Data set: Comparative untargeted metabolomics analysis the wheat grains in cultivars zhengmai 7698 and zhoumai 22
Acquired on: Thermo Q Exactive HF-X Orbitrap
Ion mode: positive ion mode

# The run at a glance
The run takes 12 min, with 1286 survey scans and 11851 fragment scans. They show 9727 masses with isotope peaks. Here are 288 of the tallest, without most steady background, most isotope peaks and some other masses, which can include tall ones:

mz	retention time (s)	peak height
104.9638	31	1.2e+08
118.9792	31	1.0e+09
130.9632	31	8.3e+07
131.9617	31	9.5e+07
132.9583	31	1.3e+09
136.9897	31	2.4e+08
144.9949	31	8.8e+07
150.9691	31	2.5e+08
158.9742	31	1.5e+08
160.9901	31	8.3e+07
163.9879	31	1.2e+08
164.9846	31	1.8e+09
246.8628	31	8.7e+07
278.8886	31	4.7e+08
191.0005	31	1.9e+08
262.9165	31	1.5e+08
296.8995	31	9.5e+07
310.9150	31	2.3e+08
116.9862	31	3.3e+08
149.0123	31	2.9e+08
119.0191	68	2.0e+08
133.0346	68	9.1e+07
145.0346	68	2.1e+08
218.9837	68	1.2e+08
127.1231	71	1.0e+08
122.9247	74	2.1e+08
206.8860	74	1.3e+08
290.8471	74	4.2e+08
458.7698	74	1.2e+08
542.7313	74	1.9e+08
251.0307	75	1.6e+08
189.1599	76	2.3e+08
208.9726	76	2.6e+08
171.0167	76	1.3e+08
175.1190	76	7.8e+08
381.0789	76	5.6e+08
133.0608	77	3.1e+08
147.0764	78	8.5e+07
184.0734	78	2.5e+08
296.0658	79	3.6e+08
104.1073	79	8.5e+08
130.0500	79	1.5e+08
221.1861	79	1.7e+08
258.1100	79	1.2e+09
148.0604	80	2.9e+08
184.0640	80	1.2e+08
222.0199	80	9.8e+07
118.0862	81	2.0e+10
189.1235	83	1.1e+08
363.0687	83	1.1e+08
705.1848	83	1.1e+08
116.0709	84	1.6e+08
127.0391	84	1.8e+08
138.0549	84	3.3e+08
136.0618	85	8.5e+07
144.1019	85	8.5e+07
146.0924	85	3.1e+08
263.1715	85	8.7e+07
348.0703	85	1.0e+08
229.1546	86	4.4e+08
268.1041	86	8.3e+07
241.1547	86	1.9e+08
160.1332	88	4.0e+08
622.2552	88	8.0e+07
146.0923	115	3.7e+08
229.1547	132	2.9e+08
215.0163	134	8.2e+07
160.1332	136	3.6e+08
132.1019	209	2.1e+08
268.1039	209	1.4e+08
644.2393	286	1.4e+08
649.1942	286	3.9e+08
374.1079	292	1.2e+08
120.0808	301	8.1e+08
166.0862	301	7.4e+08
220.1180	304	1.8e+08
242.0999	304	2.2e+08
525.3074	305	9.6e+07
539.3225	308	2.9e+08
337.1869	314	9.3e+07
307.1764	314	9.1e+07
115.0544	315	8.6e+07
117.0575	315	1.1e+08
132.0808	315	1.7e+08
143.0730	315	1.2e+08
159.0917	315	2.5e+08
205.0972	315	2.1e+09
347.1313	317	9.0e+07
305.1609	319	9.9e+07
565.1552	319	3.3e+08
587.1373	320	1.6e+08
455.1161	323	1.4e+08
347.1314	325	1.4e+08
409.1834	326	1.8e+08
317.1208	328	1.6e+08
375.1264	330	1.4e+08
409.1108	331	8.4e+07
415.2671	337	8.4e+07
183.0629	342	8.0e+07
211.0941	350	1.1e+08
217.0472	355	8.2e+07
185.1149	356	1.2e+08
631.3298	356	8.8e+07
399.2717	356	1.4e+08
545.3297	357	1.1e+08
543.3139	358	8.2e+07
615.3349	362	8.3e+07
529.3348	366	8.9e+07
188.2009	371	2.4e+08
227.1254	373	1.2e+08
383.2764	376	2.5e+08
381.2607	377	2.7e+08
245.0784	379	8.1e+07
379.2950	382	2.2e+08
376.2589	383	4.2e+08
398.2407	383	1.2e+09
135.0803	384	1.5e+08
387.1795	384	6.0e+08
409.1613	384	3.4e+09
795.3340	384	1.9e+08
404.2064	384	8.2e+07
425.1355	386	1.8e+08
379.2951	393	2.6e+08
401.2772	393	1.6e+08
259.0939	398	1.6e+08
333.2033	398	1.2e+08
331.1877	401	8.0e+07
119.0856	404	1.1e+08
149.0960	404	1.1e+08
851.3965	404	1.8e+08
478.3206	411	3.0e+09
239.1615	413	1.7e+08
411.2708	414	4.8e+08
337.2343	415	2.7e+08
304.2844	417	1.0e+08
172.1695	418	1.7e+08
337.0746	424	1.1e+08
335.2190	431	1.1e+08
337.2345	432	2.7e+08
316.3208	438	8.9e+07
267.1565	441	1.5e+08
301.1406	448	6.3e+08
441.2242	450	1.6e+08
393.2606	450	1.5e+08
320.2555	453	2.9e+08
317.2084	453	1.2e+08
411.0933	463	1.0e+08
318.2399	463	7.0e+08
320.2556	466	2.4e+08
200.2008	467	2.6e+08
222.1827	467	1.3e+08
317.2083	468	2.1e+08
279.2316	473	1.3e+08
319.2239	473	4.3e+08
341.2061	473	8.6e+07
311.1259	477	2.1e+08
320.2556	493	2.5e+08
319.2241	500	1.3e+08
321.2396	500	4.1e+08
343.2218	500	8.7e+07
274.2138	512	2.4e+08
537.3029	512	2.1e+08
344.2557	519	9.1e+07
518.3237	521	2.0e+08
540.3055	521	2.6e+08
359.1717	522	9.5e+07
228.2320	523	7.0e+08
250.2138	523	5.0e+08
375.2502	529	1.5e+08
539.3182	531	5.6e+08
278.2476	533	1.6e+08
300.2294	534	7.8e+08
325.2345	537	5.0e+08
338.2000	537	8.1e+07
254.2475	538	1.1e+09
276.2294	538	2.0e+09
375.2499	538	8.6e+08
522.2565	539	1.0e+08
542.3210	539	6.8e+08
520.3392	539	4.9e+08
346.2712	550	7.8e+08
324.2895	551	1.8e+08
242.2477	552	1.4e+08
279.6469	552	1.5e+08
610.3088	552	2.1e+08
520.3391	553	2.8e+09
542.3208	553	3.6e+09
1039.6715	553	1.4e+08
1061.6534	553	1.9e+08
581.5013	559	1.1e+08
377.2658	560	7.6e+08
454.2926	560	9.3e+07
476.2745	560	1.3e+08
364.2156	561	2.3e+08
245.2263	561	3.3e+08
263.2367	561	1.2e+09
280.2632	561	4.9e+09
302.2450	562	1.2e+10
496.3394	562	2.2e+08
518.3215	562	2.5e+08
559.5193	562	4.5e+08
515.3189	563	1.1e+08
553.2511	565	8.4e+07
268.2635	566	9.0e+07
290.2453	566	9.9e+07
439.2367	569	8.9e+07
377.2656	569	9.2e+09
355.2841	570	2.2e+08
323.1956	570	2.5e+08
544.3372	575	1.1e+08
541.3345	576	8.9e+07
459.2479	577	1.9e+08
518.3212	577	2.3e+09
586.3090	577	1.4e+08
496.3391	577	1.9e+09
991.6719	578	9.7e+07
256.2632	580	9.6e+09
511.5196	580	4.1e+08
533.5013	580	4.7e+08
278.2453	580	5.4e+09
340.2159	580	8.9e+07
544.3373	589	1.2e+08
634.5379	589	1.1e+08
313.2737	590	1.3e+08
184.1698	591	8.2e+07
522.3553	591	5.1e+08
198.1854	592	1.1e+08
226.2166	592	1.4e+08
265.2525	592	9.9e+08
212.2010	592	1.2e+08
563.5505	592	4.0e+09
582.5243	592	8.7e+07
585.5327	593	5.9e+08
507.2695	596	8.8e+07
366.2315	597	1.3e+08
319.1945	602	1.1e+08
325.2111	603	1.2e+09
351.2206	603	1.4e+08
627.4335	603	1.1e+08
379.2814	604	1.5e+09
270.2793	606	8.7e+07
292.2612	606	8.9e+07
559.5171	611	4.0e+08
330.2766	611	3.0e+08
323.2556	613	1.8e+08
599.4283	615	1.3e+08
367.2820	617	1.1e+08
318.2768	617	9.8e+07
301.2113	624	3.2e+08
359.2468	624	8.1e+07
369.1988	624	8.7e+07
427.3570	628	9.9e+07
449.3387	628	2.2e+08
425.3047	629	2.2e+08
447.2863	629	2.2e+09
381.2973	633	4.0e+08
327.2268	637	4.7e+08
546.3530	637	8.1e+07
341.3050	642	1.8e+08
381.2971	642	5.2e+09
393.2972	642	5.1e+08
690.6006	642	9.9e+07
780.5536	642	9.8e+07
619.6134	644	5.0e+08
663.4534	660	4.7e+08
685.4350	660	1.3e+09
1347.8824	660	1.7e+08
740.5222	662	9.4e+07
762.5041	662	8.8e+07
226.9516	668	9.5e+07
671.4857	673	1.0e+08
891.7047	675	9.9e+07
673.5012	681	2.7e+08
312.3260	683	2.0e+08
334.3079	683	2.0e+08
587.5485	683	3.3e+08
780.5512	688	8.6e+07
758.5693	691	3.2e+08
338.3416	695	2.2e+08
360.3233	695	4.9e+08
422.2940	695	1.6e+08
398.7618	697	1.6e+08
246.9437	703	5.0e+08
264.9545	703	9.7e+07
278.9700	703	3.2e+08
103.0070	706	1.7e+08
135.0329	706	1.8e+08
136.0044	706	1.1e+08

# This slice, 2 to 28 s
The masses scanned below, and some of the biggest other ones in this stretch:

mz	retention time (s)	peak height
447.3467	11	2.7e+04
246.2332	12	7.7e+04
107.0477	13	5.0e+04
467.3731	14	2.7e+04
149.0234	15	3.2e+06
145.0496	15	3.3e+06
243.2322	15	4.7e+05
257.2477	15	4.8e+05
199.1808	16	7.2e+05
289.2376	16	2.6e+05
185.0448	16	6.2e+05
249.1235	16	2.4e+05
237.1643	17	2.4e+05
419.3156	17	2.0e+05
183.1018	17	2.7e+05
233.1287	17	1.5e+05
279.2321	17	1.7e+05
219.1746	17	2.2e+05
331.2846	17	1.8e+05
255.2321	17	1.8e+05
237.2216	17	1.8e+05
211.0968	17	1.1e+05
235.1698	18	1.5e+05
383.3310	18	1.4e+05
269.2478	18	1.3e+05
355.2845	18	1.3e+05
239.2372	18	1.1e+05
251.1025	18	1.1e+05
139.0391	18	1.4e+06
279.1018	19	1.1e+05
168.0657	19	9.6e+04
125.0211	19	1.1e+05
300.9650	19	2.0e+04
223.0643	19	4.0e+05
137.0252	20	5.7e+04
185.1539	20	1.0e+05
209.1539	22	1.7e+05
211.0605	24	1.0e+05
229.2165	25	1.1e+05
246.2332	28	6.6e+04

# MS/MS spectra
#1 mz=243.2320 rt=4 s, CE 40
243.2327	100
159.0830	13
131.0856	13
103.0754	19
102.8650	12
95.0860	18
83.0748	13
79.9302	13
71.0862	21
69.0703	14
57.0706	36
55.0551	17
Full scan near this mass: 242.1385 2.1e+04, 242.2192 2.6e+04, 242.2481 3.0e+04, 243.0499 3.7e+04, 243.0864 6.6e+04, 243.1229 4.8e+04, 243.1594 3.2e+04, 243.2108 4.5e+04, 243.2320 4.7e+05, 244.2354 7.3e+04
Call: C15H31O2+; most likely C15H30O2 as [M+H]+. No structure assigned. (p = 0.90).
Possible structures for C15H30O2 [M+H]+ (probability):
Methyl tetradecanoate, CCCCCCCCCCCCCC(=O)OC 0.49
other 0.51
Peak formulas, by exact mass:
243.2327: C15H31O2+ (precursor)
103.0754: C5H11O2+
95.0860: C7H11+
71.0862: C5H11+
69.0703: C5H9+
57.0706: C4H9+
55.0551: C4H7+

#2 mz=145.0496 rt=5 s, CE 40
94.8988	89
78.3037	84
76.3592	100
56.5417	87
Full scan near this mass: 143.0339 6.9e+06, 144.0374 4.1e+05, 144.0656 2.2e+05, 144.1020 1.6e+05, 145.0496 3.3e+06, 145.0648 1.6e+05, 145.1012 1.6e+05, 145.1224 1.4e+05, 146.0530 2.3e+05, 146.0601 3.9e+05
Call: The ion is C6H9O4+. This ion alone may not settle the call. Some main peaks are unassigned, so the spectrum may be mixed.

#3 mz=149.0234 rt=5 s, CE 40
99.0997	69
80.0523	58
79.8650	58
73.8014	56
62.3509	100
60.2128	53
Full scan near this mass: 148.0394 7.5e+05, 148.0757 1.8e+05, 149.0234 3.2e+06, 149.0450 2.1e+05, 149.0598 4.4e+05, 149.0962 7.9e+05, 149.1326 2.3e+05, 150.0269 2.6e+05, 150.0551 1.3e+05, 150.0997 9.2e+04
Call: The ion is C8H5O3+. Possibly formed in the source. Some main peaks are unassigned, so the spectrum may be mixed.

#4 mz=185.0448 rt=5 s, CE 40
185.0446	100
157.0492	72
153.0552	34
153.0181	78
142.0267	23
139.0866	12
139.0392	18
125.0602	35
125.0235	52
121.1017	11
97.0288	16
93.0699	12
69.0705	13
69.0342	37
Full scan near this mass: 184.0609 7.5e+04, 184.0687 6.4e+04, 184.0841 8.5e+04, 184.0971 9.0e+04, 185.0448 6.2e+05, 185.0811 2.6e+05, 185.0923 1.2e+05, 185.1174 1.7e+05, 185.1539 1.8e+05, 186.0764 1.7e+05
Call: C8H9O5+; most likely C8H8O5 as [M+H]+. No structure assigned. (p = 0.84) The spectrum may be mixed.
Possible structures for C8H8O5 [M+H]+ (probability):
2-hydroxy-3,5-dimethoxycyclohexa-2,5-diene-1,4-dione, COC1=CC(=O)C(O)=C(OC)C1=O 0.36
COC1=C(C)C(=O)C(O)=C(O)C1=O 0.06
Spinulosin, COC1=C(O)C(=O)C(C)=C(O)C1=O 0.04
other 0.54
Peak formulas, by exact mass:
185.0446: C8H9O5+ (precursor)
157.0492: C7H9O4+ (CO lost)
153.0181: C7H5O4+ (CH4O lost)
142.0267: C6H6O4+•
139.0392: C7H7O3+ (CH2O2 lost)
125.0235: C6H5O3+ (C2H4O2 lost)
97.0288: C5H5O2+ (C3H4O3 lost)
69.0705: C5H9+
69.0342: C4H5O+

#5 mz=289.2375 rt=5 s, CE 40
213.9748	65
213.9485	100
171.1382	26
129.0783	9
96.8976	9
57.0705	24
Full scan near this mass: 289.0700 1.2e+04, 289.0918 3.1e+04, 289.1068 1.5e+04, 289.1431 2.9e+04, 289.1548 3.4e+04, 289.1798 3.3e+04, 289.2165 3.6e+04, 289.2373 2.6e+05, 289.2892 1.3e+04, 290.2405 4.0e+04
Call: Best ion formula, uncertain: C16H33O4+. Some main peaks are unassigned, so the spectrum may be mixed.

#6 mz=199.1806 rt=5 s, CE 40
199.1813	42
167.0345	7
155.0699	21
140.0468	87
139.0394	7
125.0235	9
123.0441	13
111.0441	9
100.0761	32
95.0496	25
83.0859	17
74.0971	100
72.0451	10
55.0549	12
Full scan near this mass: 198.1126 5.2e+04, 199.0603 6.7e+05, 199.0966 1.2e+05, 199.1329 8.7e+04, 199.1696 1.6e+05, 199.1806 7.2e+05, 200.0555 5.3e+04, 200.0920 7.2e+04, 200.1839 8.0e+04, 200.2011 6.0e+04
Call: C11H23N2O+; most likely C11H22N2O as [M+H]+. No structure assigned. (p = 0.94). Class: Organic carbonic acids and derivatives.
Possible structures for C11H22N2O [M+H]+ (probability):
3-cyclohexyl-1,1-diethylurea, CCN(CC)C(=O)NC1CCCCC1 0.27
other 0.73
Peak formulas, by exact mass:
199.1813: C11H23N2O+ (precursor)
100.0761: C5H10NO+ (C6H13N lost)
95.0496: C6H7O+
83.0859: C6H11+
74.0971: C4H12N+
72.0451: C3H6NO+
55.0549: C4H7+

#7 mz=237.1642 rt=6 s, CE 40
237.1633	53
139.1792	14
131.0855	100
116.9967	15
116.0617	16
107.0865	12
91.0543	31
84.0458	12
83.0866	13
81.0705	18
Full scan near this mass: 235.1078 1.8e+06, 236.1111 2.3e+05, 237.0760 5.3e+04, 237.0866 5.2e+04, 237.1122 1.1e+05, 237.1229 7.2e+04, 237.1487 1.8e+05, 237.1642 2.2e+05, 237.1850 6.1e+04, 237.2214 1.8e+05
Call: Best ion formula, uncertain: C18H21+. This scan alone may not settle the call. (p = 0.84) The spectrum may be mixed.
Peak formulas, by exact mass:
237.1633: C18H21+ (precursor)
131.0855: C10H11+
116.0617: C9H8+•
107.0865: C8H11+
91.0543: C7H7+
83.0866: C6H11+
81.0705: C6H9+

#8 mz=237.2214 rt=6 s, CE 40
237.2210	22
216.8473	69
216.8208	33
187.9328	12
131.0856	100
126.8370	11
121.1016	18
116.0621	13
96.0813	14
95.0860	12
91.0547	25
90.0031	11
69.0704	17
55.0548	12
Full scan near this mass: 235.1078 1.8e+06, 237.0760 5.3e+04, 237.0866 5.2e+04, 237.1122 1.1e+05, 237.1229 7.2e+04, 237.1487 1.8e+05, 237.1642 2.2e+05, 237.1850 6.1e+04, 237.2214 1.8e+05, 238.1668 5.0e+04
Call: Best ion formula, uncertain: C16H29O+. This scan alone may not settle the call. Some main peaks are unassigned, so the spectrum may be mixed. The spectrum may be mixed.

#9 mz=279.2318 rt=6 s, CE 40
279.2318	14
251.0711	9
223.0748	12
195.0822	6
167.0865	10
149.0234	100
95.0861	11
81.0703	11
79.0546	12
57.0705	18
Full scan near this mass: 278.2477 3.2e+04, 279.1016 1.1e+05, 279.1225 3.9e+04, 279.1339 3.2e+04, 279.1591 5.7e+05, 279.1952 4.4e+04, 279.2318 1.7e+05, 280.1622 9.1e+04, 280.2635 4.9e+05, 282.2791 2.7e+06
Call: The ion is C18H31O2+. This scan alone may not settle the call. Some main peaks are unassigned, so the spectrum may be mixed. The spectrum may be mixed.

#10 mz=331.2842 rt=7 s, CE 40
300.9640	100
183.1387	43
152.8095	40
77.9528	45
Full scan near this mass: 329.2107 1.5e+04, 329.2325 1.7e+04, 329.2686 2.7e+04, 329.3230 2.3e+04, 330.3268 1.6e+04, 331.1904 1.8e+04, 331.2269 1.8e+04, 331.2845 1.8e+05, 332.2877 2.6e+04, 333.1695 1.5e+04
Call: Best ion formula, uncertain: C19H39O4+. This scan alone may not settle the call. Some main peaks are unassigned, so the spectrum may be mixed.

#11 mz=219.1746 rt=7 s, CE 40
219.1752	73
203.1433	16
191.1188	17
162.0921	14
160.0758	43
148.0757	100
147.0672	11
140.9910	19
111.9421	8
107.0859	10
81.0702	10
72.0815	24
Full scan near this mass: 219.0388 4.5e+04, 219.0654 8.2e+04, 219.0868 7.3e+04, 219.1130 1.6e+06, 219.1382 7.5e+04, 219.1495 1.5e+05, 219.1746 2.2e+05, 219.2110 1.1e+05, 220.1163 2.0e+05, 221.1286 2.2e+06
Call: Fragments with one fitting formula: 107.0859 C8H11+, 81.0702 C6H9+. Formula: undetermined. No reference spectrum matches. The spectrum may be mixed.

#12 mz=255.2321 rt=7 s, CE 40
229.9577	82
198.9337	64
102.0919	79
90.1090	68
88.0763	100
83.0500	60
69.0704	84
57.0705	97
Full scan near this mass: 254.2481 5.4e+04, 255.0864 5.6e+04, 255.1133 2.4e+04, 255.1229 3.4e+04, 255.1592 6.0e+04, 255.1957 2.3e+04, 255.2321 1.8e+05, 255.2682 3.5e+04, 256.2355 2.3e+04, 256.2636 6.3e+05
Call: Best ion formula, uncertain: C16H31O2+. Some main peaks are unassigned, so the spectrum may be mixed. The spectrum may be mixed.

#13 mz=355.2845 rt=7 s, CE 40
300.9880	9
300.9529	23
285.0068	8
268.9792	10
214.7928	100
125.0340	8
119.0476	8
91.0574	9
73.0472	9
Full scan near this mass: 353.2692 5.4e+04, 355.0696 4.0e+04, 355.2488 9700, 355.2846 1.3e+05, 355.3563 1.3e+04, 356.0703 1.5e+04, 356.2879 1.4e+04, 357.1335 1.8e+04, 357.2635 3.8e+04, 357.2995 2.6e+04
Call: The ion is C21H39O4+. This scan alone may not settle the call. Some main peaks are unassigned, so the spectrum may be mixed.

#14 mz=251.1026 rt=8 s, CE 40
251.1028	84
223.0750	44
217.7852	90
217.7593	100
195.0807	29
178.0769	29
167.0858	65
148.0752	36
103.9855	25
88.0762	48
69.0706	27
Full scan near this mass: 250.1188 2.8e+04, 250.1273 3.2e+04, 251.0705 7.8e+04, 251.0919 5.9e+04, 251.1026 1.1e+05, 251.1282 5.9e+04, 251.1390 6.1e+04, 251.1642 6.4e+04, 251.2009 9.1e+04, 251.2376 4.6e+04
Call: Best ion formula, uncertain: C12H15N2O4+. This ion alone may not settle the call. The spectrum may be mixed.

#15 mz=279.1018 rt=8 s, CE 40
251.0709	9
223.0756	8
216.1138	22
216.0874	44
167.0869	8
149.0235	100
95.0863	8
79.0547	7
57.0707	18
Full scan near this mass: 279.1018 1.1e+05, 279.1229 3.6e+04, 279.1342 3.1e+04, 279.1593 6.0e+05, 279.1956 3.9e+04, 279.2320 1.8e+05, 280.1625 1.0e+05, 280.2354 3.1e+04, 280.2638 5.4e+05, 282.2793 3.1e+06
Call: The ion is C18H15O3+. (p = 0.98).
Peak formulas, by exact mass:
251.0709: C16H11O3+ (C2H4 lost)
223.0756: C15H11O2+ (C3H4O lost)
167.0869: C13H11+
149.0235: C8H5O3+
79.0547: C6H7+

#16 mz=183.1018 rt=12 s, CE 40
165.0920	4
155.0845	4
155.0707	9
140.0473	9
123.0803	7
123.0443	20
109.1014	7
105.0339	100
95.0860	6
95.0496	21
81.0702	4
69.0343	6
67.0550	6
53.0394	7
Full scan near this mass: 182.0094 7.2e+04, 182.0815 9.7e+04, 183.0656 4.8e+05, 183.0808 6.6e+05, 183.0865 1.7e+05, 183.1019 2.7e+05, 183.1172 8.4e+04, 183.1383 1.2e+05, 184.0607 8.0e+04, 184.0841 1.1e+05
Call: C10H15O3+; most likely C10H14O3 as [M+H]+. No structure assigned. (p = 0.93).
Peak formulas, by exact mass:
155.0707: C8H11O3+ (C2H4 lost)
123.0803: C8H11O+ (C2H4O2 lost)
123.0443: C7H7O2+ (C3H8O lost)
109.1014: C8H13+ (C2H2O3 lost)
105.0339: C7H5O+
95.0860: C7H11+ (C3H4O3 lost)
95.0496: C6H7O+ (C4H8O2 lost)
69.0343: C4H5O+
67.0550: C5H7+
53.0394: C4H5+

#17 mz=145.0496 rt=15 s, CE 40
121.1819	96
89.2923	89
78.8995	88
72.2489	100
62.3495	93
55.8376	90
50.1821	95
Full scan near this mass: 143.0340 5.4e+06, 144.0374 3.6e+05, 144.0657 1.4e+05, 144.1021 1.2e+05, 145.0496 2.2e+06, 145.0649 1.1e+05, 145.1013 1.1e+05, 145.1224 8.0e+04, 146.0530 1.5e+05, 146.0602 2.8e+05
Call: The ion is C6H9O4+. This scan alone may not settle the call. Some main peaks are unassigned, so the spectrum may be mixed.

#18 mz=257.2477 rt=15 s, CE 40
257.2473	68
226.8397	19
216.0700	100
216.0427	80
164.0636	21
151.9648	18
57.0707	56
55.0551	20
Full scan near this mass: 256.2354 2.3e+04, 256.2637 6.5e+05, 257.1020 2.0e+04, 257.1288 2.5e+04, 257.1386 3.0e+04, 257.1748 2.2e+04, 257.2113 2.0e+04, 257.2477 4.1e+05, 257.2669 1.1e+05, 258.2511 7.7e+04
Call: C16H33O2+; most likely C16H32O2 as [M+H]+. No structure assigned. Some main peaks are unassigned, so the spectrum may be mixed.

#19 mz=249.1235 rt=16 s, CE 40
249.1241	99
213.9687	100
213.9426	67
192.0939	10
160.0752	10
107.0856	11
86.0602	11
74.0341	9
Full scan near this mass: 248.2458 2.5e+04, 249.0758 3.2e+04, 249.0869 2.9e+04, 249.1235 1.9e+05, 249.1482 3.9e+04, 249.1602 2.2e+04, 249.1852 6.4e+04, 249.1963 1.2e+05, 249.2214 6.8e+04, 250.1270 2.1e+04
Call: Best ion formula, uncertain: C13H17N2O3+. This scan alone may not settle the call. The spectrum may be mixed.

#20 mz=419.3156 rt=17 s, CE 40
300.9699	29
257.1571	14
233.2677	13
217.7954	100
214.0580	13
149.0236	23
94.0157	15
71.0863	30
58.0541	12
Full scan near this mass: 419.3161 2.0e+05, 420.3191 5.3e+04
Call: Best ion formula, uncertain: C26H43O4+. Some main peaks are unassigned, so the spectrum may be mixed.

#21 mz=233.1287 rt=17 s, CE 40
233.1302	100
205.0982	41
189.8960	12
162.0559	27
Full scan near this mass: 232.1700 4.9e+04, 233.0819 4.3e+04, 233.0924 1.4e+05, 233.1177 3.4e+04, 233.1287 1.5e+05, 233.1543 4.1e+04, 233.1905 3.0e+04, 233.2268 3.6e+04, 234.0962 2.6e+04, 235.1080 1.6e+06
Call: Best ion formula, uncertain: C13H17N2O2+. (p = 0.52) The spectrum may be mixed.
Peak formulas, by exact mass:
233.1302: C13H17N2O2+ (precursor)
205.0982: C11H13N2O2+ (C2H4 lost)
162.0559: C9H8NO2+ (C4H9N lost)

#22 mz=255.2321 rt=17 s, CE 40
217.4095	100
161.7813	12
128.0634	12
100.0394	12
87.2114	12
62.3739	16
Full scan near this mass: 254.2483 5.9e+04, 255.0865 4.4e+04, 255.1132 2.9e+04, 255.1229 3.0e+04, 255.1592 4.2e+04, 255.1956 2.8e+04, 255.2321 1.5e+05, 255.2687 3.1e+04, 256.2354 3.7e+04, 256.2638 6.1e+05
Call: Best ion formula, uncertain: C16H31O2+. This scan alone may not settle the call. Some main peaks are unassigned, so the spectrum may be mixed. The spectrum may be mixed.

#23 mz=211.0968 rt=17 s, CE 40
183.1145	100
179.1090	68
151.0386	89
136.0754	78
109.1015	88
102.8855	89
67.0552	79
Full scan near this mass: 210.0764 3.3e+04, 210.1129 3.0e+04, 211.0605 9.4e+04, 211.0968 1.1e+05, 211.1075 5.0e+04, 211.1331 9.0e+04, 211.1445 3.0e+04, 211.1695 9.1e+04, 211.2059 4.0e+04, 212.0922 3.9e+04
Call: The ion is C11H15O4+. This scan alone may not settle the call. The spectrum may be mixed.

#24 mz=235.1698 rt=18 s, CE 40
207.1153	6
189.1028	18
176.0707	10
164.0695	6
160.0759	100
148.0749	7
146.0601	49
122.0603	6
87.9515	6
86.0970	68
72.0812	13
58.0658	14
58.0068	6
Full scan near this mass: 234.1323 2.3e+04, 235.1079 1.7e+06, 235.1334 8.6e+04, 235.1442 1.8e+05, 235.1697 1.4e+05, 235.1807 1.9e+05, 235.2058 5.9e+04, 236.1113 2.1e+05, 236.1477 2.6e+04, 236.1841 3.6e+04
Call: Fragments with one fitting formula: 86.0970 C5H12N+, 72.0812 C4H10N+, 58.0658 C3H8N+. Commonly read as 86.0970 (leucine or isoleucine immonium), though other structures fit. Formula: undetermined. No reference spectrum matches. The spectrum may be mixed.

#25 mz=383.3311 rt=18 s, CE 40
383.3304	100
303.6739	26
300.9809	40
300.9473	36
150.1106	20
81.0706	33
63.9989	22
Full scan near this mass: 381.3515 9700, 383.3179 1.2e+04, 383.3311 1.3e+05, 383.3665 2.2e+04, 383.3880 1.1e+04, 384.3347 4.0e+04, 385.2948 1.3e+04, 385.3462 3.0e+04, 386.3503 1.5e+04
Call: Best ion formula, uncertain: C27H43O+. This scan alone may not settle the call. Some main peaks are unassigned, so the spectrum may be mixed.

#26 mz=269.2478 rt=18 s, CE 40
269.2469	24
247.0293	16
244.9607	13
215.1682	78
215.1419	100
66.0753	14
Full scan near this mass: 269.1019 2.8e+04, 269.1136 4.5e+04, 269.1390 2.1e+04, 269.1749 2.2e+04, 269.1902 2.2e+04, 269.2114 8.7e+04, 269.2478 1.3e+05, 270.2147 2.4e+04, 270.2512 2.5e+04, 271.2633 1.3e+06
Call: Best ion formula, uncertain: C17H33O2+. Some main peaks are unassigned, so the spectrum may be mixed. The spectrum may be mixed.

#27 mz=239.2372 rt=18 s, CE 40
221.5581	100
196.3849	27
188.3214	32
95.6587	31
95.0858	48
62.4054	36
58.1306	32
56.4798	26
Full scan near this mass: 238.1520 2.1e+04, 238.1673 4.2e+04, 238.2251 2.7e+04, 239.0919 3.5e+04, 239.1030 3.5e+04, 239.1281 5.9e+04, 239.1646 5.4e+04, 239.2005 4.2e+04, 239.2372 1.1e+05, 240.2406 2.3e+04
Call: The ion is C16H31O+. This scan alone may not settle the call. Some main peaks are unassigned, so the spectrum may be mixed. The spectrum may be mixed.

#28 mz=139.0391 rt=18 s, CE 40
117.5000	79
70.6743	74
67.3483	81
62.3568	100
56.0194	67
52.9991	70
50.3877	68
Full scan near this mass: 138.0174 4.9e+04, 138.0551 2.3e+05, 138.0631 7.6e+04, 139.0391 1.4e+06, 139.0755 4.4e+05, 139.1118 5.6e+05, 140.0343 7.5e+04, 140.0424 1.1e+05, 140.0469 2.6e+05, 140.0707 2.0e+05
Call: Best ion formula, uncertain: C7H7O3+. Possibly formed in the source. Some main peaks are unassigned, so the spectrum may be mixed.

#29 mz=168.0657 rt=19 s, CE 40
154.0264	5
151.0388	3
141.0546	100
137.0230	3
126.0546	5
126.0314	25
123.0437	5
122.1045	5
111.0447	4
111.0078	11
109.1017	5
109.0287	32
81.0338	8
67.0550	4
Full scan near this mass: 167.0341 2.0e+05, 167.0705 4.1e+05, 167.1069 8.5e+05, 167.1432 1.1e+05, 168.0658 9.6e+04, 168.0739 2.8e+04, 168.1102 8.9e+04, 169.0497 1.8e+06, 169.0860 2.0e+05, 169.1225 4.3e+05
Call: Best ion formula, uncertain: C8H10NO3+. (p = 0.85) The spectrum may be mixed.
Peak formulas, by exact mass:
141.0546: C7H9O3+ (HCN lost)
126.0546: C6H8NO2+ (C2H2O lost)
126.0314: C6H6O3+•
123.0437: C7H7O2+ (CH3NO lost)
111.0078: C5H3O3+ (C3H7N lost)
109.0287: C6H5O2+ (C2H5NO lost)
81.0338: C5H5O+ (C3H5NO2 lost)
67.0550: C5H7+

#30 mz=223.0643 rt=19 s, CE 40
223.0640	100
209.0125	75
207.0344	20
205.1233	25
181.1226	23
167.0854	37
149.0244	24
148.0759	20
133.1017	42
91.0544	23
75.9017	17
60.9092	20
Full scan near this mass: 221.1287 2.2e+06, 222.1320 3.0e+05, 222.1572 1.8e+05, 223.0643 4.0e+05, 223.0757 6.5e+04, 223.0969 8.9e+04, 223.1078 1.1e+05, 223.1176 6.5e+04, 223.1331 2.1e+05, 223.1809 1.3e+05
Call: Fragments with one fitting formula: 91.0544 C7H7+. Commonly read as 91.0544 (benzyl or tropylium), though other structures fit. Formula: undetermined. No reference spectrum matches. The spectrum may be mixed.

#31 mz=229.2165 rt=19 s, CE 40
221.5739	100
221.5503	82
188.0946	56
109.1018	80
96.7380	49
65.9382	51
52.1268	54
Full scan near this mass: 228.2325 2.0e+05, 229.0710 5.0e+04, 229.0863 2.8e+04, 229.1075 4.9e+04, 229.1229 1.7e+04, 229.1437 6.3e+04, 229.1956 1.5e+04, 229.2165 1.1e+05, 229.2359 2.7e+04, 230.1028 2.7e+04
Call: Best ion formula, uncertain: C14H29O2+. Some main peaks are unassigned, so the spectrum may be mixed. The spectrum may be mixed.

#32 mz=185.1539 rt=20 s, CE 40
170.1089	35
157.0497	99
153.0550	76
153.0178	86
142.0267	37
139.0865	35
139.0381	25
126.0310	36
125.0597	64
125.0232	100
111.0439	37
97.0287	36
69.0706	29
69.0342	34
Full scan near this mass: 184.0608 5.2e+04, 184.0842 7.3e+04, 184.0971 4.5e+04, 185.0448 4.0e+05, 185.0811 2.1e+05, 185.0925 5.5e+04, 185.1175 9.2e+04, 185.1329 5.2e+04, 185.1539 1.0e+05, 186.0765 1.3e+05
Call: Fragments with one fitting formula: 69.0706 C5H9+, 69.0342 C4H5O+. Formula: undetermined. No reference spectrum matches. The spectrum may be mixed.

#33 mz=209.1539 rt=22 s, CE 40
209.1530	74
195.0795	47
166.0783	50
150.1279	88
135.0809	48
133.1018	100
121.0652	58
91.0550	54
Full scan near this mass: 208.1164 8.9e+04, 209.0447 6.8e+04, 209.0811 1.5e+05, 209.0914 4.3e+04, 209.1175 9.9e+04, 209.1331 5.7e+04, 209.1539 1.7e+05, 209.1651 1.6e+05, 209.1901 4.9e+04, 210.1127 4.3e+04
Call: Best ion formula, uncertain: C13H21O2+. (p = 0.83) The spectrum may be mixed.
Peak formulas, by exact mass:
209.1530: C13H21O2+ (precursor)
135.0809: C9H11O+ (C4H10O lost)
133.1018: C10H13+ (C3H8O2 lost)
121.0652: C8H9O+ (C5H12O lost)
91.0550: C7H7+

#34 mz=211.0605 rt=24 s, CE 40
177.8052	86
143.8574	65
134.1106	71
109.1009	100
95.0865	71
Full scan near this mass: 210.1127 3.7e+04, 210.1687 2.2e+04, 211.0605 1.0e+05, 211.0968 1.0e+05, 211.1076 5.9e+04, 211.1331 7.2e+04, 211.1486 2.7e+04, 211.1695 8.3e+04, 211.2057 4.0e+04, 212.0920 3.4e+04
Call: Best ion formula, uncertain: C10H11O5+. This ion alone may not settle the call. Some main peaks are unassigned, so the spectrum may be mixed. The spectrum may be mixed.

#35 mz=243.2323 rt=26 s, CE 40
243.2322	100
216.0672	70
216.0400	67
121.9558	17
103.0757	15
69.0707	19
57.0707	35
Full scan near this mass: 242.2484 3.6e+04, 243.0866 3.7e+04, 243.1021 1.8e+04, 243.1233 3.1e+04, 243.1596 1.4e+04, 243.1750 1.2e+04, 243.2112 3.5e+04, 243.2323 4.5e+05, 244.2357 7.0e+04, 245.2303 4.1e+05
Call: C15H31O2+; most likely C15H30O2 as [M+H]+. No structure assigned.

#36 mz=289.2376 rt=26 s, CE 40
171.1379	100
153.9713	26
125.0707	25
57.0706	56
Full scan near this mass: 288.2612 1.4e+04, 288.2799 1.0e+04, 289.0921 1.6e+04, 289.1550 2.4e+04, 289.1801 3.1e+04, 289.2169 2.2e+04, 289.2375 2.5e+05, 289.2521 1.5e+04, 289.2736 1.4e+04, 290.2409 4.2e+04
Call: The ion is C16H33O4+. (p = 0.92).
Peak formulas, by exact mass:
171.1379: C10H19O2+
57.0706: C4H9+

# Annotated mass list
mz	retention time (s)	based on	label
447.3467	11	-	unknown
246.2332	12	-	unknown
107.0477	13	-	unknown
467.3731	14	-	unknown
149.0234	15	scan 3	probably C8H5O3+ (the spectrum may be mixed)
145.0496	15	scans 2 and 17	probably C6H9O4+ (the spectrum may be mixed)
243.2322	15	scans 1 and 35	probably C15H30O2 [M+H]+
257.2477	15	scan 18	probably C16H32O2 [M+H]+ (the spectrum may be mixed)
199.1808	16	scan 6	probably C11H22N2O [M+H]+
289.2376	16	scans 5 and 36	tentatively C16H33O4+ (the spectrum may be mixed)
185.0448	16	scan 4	probably C8H8O5 [M+H]+ (the spectrum may be mixed)
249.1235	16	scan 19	tentatively C13H17N2O3+ (the spectrum may be mixed)
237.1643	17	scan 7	tentatively C18H21+ (the spectrum may be mixed)
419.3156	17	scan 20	tentatively C26H43O4+ (the spectrum may be mixed)
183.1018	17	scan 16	probably C10H14O3 [M+H]+
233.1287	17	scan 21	tentatively C13H17N2O2+ (the spectrum may be mixed)
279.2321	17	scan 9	probably C18H31O2+ (the spectrum may be mixed)
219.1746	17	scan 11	unknown
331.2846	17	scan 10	tentatively C19H39O4+ (the spectrum may be mixed)
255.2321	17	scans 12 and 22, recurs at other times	tentatively C16H31O2+ (the spectrum may be mixed) (perhaps background, or a peak's tail)
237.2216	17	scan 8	tentatively C16H29O+ (the spectrum may be mixed)
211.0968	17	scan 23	probably C11H15O4+ (the spectrum may be mixed)
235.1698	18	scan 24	unknown
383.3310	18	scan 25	tentatively C27H43O+ (the spectrum may be mixed)
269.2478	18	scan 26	tentatively C17H33O2+ (the spectrum may be mixed)
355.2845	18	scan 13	probably C21H39O4+ (the spectrum may be mixed)
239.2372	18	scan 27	probably C16H31O+ (the spectrum may be mixed)
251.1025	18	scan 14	tentatively C12H15N2O4+ (the spectrum may be mixed)
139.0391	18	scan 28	tentatively C7H7O3+ (the spectrum may be mixed)
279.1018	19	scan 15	C18H15O3+
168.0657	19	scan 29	tentatively C8H10NO3+ (the spectrum may be mixed)
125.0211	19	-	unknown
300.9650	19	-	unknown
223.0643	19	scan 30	unknown
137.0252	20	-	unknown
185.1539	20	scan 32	unknown
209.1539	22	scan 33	tentatively C13H21O2+ (the spectrum may be mixed)
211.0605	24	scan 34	tentatively C10H11O5+ (the spectrum may be mixed)
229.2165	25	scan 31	tentatively C14H29O2+ (the spectrum may be mixed)
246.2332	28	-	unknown